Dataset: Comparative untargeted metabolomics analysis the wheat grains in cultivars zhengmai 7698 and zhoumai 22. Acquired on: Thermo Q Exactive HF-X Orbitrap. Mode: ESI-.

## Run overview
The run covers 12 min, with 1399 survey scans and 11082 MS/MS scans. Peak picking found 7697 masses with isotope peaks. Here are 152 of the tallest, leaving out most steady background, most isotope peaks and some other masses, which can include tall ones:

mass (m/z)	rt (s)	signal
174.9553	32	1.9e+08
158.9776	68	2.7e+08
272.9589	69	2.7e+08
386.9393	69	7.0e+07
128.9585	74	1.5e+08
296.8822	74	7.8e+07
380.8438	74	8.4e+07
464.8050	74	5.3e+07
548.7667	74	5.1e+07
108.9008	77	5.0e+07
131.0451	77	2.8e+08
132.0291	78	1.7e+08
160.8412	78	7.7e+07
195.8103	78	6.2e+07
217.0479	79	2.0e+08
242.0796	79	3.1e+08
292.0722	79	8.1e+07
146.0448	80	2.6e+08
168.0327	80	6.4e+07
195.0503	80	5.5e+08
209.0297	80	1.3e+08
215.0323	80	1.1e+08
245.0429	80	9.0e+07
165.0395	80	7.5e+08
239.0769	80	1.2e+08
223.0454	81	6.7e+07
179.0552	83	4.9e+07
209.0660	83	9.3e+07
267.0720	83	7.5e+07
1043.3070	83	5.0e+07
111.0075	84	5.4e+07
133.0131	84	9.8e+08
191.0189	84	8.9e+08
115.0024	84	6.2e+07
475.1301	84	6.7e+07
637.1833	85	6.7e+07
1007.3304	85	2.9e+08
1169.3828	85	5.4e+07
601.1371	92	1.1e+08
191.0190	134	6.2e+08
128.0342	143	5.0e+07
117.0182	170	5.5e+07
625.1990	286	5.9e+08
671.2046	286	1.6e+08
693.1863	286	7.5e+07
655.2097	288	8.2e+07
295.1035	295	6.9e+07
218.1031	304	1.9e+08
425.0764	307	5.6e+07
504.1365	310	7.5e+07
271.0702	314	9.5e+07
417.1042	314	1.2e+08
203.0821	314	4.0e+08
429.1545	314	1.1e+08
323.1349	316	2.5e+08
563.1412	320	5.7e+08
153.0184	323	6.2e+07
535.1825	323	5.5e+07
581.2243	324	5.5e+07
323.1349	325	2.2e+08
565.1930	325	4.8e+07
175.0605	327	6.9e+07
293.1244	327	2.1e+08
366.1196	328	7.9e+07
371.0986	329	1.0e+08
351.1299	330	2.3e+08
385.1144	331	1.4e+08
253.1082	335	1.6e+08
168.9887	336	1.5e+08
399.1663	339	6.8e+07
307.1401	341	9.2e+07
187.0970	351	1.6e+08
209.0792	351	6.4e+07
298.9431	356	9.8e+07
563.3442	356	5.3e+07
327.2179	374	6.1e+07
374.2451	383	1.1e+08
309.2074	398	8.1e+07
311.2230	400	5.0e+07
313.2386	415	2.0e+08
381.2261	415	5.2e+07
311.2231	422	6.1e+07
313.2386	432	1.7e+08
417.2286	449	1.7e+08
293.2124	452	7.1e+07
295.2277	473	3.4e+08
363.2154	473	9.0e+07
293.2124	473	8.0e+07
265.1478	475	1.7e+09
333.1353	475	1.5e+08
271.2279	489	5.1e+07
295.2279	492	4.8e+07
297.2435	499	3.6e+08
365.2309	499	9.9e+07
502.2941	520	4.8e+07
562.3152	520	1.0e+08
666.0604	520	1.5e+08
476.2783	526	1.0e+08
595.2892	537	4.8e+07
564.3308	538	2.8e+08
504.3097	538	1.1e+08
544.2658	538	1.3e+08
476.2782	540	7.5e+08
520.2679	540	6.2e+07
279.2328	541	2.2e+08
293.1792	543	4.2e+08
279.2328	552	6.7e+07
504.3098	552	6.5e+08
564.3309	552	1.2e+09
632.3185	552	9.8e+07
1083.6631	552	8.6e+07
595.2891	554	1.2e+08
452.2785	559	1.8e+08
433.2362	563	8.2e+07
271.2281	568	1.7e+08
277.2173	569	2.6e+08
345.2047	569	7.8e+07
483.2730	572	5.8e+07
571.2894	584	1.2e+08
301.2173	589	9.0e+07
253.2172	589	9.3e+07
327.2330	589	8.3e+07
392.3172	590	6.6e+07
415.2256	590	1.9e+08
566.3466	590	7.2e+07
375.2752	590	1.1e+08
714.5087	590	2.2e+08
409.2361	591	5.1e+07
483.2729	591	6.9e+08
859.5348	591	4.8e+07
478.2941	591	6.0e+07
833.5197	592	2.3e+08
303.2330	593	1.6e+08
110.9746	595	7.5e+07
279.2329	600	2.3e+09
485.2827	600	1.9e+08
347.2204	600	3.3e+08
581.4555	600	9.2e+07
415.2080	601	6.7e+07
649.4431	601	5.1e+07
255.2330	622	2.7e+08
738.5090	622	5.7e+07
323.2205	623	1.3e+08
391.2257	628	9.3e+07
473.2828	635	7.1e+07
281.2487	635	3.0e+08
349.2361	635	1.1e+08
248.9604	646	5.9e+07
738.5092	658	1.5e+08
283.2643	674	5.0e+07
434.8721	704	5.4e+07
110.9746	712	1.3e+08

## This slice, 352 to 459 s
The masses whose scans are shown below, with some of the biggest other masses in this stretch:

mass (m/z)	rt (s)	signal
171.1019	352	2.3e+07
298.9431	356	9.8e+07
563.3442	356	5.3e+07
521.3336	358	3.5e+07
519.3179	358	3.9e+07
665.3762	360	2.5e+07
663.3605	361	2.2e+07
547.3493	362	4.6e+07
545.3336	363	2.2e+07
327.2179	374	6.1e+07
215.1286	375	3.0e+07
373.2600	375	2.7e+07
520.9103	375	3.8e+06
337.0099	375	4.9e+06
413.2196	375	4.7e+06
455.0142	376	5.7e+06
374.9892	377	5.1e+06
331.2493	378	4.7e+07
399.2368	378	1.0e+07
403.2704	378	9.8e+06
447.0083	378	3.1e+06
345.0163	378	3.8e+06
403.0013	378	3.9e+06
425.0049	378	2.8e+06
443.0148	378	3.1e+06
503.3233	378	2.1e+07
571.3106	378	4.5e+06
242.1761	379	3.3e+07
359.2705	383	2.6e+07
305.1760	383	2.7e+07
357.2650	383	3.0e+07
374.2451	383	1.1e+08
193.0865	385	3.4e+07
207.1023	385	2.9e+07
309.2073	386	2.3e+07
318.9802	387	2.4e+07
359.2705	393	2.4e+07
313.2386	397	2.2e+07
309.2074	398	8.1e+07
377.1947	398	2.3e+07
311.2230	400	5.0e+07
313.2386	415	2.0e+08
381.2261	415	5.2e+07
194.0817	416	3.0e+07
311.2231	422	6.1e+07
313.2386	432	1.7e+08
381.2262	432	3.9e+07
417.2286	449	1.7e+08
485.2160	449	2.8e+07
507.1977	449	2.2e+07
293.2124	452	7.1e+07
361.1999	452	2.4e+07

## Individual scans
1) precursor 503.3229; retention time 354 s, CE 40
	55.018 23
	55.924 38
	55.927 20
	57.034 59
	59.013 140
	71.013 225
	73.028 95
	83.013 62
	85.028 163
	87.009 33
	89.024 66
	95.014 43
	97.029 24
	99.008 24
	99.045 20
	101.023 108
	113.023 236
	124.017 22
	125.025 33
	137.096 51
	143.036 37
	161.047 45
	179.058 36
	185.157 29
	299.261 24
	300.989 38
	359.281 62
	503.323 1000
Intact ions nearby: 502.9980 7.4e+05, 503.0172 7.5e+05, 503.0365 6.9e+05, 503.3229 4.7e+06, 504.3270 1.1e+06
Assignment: No confident formula. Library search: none.

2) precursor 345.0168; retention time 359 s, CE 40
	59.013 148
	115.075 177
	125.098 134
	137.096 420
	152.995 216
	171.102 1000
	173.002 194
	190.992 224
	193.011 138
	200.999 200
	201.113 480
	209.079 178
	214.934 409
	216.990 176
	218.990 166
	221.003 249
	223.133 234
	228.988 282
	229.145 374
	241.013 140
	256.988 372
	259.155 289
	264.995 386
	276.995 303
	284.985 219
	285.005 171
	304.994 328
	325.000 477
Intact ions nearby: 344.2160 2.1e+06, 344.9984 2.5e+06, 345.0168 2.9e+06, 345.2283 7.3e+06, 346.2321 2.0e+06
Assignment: Reads as metal adduct ion. Confidence 0.50. The spectrum may be mixed.

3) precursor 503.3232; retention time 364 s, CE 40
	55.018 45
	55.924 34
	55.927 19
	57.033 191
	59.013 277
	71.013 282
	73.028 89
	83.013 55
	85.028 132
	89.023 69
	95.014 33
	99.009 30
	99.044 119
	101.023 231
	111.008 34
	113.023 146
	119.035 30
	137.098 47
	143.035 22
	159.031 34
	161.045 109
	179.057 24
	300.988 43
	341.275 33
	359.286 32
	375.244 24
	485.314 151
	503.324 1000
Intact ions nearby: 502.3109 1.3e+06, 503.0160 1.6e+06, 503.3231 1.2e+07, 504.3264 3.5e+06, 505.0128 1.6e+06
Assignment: No confident formula. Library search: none.

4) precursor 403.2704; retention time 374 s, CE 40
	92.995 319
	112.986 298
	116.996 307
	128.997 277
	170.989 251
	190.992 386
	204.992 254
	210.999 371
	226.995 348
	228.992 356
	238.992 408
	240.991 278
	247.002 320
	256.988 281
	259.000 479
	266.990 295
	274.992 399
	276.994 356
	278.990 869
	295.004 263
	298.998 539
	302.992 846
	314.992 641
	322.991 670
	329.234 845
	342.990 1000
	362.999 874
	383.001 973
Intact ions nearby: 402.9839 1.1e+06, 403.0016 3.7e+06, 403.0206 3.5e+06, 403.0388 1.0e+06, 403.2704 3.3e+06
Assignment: Ion formula probably C21H39O7-. Another ion of the same compound would help confirm this. Some main peaks are unassigned, so the spectrum may be mixed. The spectrum may be mixed.

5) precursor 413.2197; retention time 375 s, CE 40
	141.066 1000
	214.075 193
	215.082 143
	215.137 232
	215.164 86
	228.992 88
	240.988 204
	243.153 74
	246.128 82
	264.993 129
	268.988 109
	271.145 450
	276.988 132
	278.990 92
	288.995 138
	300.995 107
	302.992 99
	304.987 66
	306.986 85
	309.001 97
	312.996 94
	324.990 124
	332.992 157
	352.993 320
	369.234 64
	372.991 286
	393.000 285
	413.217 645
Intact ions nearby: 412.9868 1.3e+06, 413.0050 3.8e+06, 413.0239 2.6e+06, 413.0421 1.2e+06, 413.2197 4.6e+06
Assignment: Ion formula probably C22H29N4O4-. The spectrum may be mixed.

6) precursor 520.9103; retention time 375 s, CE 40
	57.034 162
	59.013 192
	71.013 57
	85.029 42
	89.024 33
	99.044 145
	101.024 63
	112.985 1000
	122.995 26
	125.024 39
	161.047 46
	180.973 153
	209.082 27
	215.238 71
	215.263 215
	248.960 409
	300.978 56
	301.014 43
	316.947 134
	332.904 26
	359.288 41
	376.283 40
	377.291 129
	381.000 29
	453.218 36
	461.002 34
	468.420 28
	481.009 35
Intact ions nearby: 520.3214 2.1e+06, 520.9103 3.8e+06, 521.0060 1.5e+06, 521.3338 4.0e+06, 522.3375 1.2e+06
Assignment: Reads as inorganic or metal-containing ion. A better scan would help confirm this. Confidence 0.78. The spectrum may be mixed.

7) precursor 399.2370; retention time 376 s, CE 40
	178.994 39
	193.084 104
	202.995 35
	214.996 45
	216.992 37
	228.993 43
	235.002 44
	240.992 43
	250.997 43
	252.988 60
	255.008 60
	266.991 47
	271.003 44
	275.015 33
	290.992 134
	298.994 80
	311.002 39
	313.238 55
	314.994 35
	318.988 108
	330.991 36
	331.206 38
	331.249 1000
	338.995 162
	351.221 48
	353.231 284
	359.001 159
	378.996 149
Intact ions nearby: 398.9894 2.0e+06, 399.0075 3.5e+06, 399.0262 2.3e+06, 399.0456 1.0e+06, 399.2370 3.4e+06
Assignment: Ion formula probably C19H36NaO7-. Another ion of the same compound would help confirm this. The spectrum may be mixed.

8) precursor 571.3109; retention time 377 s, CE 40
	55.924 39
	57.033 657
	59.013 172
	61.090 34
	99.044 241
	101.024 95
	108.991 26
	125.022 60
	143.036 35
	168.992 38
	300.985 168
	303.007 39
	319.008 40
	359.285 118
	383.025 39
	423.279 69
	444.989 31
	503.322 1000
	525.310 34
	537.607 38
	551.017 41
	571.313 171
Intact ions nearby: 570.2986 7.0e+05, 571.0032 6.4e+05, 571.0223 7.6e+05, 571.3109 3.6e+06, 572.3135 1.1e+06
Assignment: Candidate ion formulas, none certain: C27H48N4O5PS-, score 0.18. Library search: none.

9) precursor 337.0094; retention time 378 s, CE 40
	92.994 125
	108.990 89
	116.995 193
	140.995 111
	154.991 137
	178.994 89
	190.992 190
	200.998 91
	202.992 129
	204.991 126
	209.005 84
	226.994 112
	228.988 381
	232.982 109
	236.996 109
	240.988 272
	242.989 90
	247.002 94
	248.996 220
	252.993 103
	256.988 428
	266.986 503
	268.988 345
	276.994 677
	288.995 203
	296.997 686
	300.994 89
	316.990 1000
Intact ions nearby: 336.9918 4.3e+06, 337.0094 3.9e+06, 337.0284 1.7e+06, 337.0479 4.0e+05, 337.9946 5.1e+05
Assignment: Reads as metal adduct ion. Confidence 0.53. The spectrum may be mixed.

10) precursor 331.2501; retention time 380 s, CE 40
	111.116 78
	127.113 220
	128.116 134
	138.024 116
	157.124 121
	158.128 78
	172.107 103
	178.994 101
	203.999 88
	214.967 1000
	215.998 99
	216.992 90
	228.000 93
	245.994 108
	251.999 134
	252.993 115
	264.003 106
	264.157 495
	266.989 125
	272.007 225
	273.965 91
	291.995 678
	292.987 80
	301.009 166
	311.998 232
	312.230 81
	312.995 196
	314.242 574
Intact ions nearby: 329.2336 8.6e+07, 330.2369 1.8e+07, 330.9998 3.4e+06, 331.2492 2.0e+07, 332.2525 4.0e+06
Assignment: Composition C18H35O5-; not identified further. A better scan would help confirm this. Some main peaks are unassigned, so the spectrum may be mixed.

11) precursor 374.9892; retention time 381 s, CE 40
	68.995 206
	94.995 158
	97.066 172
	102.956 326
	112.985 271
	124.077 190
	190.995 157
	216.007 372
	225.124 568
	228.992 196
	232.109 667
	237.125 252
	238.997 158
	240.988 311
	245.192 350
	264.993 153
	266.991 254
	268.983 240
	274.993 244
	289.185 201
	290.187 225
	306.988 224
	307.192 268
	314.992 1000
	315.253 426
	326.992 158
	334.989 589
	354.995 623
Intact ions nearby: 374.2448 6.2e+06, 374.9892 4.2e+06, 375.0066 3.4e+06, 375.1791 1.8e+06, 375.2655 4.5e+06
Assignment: No confident formula. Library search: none. The spectrum may be mixed.

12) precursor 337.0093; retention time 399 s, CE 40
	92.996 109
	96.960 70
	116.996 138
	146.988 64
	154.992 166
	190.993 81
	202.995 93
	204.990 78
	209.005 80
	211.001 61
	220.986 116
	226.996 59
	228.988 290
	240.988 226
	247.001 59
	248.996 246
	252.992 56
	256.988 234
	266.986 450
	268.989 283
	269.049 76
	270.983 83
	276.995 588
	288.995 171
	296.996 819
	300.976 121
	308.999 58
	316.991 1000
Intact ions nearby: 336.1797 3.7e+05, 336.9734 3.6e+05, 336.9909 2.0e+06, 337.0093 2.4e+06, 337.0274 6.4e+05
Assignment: Reads as metal adduct ion. Confidence 0.53. The spectrum may be mixed.

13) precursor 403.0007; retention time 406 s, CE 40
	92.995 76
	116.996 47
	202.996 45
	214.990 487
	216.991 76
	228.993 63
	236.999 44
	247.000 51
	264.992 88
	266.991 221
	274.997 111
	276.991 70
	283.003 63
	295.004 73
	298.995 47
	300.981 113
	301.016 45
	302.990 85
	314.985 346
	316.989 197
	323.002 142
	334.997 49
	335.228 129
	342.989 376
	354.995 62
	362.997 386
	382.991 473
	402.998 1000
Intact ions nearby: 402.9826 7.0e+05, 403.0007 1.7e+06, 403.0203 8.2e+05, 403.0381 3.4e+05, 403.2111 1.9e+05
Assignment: Mass differences fit HF to 382.991. No confident formula. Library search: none. The spectrum may be mixed.

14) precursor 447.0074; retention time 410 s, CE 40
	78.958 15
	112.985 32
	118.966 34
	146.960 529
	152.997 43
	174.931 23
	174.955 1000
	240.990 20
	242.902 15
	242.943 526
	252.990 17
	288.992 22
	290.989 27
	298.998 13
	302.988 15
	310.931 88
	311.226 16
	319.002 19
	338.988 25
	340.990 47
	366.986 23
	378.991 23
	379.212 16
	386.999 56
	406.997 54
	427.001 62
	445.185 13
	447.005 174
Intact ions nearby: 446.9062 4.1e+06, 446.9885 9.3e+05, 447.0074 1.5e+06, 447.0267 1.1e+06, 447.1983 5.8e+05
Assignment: Reads as inorganic or metal-containing ion. Confidence 0.80. The spectrum may be mixed.

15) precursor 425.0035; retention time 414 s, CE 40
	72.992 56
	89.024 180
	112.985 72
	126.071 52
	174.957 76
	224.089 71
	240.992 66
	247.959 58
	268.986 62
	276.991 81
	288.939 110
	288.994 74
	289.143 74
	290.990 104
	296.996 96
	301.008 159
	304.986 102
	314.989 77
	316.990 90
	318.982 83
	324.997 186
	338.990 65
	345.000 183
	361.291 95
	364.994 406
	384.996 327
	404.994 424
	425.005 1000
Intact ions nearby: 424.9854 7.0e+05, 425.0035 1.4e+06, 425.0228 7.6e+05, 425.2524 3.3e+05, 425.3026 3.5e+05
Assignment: Mass differences fit HF to 404.994. No confident formula. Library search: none. The spectrum may be mixed.

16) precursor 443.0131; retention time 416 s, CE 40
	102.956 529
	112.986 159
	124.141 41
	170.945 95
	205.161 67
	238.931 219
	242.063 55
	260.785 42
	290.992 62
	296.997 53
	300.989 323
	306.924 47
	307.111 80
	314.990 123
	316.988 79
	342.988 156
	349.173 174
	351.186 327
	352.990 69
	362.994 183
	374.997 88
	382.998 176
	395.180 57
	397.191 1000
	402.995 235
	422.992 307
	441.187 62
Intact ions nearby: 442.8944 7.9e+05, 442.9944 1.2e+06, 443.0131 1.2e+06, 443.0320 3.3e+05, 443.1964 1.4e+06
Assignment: Reads as inorganic or metal-containing ion. A better scan would help confirm this. Confidence 0.78. The spectrum may be mixed.

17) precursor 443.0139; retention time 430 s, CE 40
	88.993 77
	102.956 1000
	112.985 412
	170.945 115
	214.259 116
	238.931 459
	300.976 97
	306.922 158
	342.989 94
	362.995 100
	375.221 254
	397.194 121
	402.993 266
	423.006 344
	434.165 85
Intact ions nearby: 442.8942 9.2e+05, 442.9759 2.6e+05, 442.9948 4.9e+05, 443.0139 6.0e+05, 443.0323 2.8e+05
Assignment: Reads as inorganic or metal-containing ion. Confidence 0.80. The spectrum may be mixed.

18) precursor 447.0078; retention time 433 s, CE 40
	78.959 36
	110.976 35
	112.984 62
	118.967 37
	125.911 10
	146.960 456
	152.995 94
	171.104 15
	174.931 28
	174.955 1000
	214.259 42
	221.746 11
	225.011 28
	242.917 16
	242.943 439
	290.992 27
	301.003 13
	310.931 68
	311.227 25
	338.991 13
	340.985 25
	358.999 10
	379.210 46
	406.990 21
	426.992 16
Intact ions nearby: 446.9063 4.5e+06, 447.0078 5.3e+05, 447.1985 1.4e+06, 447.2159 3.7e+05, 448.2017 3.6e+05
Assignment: Reads as inorganic or metal-containing ion. Confidence 0.80. The spectrum may be mixed.

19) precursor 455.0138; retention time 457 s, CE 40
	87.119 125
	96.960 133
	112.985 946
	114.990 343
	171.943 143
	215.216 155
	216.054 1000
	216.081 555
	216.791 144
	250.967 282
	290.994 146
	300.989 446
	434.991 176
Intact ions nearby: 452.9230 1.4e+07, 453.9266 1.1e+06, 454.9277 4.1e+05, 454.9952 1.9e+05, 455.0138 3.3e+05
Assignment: Reads as inorganic or metal-containing ion. A better scan would help confirm this. Confidence 0.78. The spectrum may be mixed.

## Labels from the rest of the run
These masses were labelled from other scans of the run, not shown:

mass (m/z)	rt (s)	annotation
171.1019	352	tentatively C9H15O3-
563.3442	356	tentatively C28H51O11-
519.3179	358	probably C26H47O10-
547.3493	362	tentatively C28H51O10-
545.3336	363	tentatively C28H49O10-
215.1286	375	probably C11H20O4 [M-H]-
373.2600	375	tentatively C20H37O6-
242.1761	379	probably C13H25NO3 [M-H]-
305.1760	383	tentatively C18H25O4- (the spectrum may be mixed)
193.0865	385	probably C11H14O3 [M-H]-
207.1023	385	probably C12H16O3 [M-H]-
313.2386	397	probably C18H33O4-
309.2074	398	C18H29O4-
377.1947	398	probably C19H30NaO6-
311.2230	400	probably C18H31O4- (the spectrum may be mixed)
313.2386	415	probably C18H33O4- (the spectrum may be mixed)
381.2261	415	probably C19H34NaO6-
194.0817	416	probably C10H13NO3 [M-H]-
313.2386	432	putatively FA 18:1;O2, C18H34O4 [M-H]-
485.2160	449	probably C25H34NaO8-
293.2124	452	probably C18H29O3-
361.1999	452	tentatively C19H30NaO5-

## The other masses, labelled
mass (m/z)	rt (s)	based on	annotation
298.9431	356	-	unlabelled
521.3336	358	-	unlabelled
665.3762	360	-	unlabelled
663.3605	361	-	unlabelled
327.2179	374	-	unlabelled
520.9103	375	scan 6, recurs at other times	probably an inorganic or metal-containing ion (perhaps background, or a peak's tail)
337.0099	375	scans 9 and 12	probably a metal adduct ion
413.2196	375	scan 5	tentatively C22H29N4O4- (the spectrum may be mixed)
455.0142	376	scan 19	probably an inorganic or metal-containing ion
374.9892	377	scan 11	unlabelled
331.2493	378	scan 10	probably C18H35O5- (the spectrum may be mixed)
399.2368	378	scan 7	tentatively C19H36NaO7- (the spectrum may be mixed)
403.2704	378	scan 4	tentatively C21H39O7- (the spectrum may be mixed)
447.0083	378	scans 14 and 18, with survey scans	probably an isotope peak of 445.0114
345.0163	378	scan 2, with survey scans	probably an isotope peak of 343.0191
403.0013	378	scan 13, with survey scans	probably an isotope peak of 401.0050
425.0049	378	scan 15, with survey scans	probably an isotope peak of 423.0078
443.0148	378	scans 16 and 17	probably an inorganic or metal-containing ion
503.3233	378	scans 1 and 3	unlabelled
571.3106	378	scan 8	unlabelled
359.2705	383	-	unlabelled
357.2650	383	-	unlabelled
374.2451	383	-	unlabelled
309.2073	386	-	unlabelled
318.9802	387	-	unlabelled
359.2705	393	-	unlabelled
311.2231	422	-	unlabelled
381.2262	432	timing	probably [M-H+HCOONa]- of the molecule that gives 313.2386 (putatively FA 18:1;O2)
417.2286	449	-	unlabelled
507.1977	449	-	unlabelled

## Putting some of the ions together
- At 432 s, 2 masses probably come from one molecule, putatively FA 18:1;O2 (C18H34O4): 313.2386 [M-H]- and 381.2262 [M-H+HCOONa]-.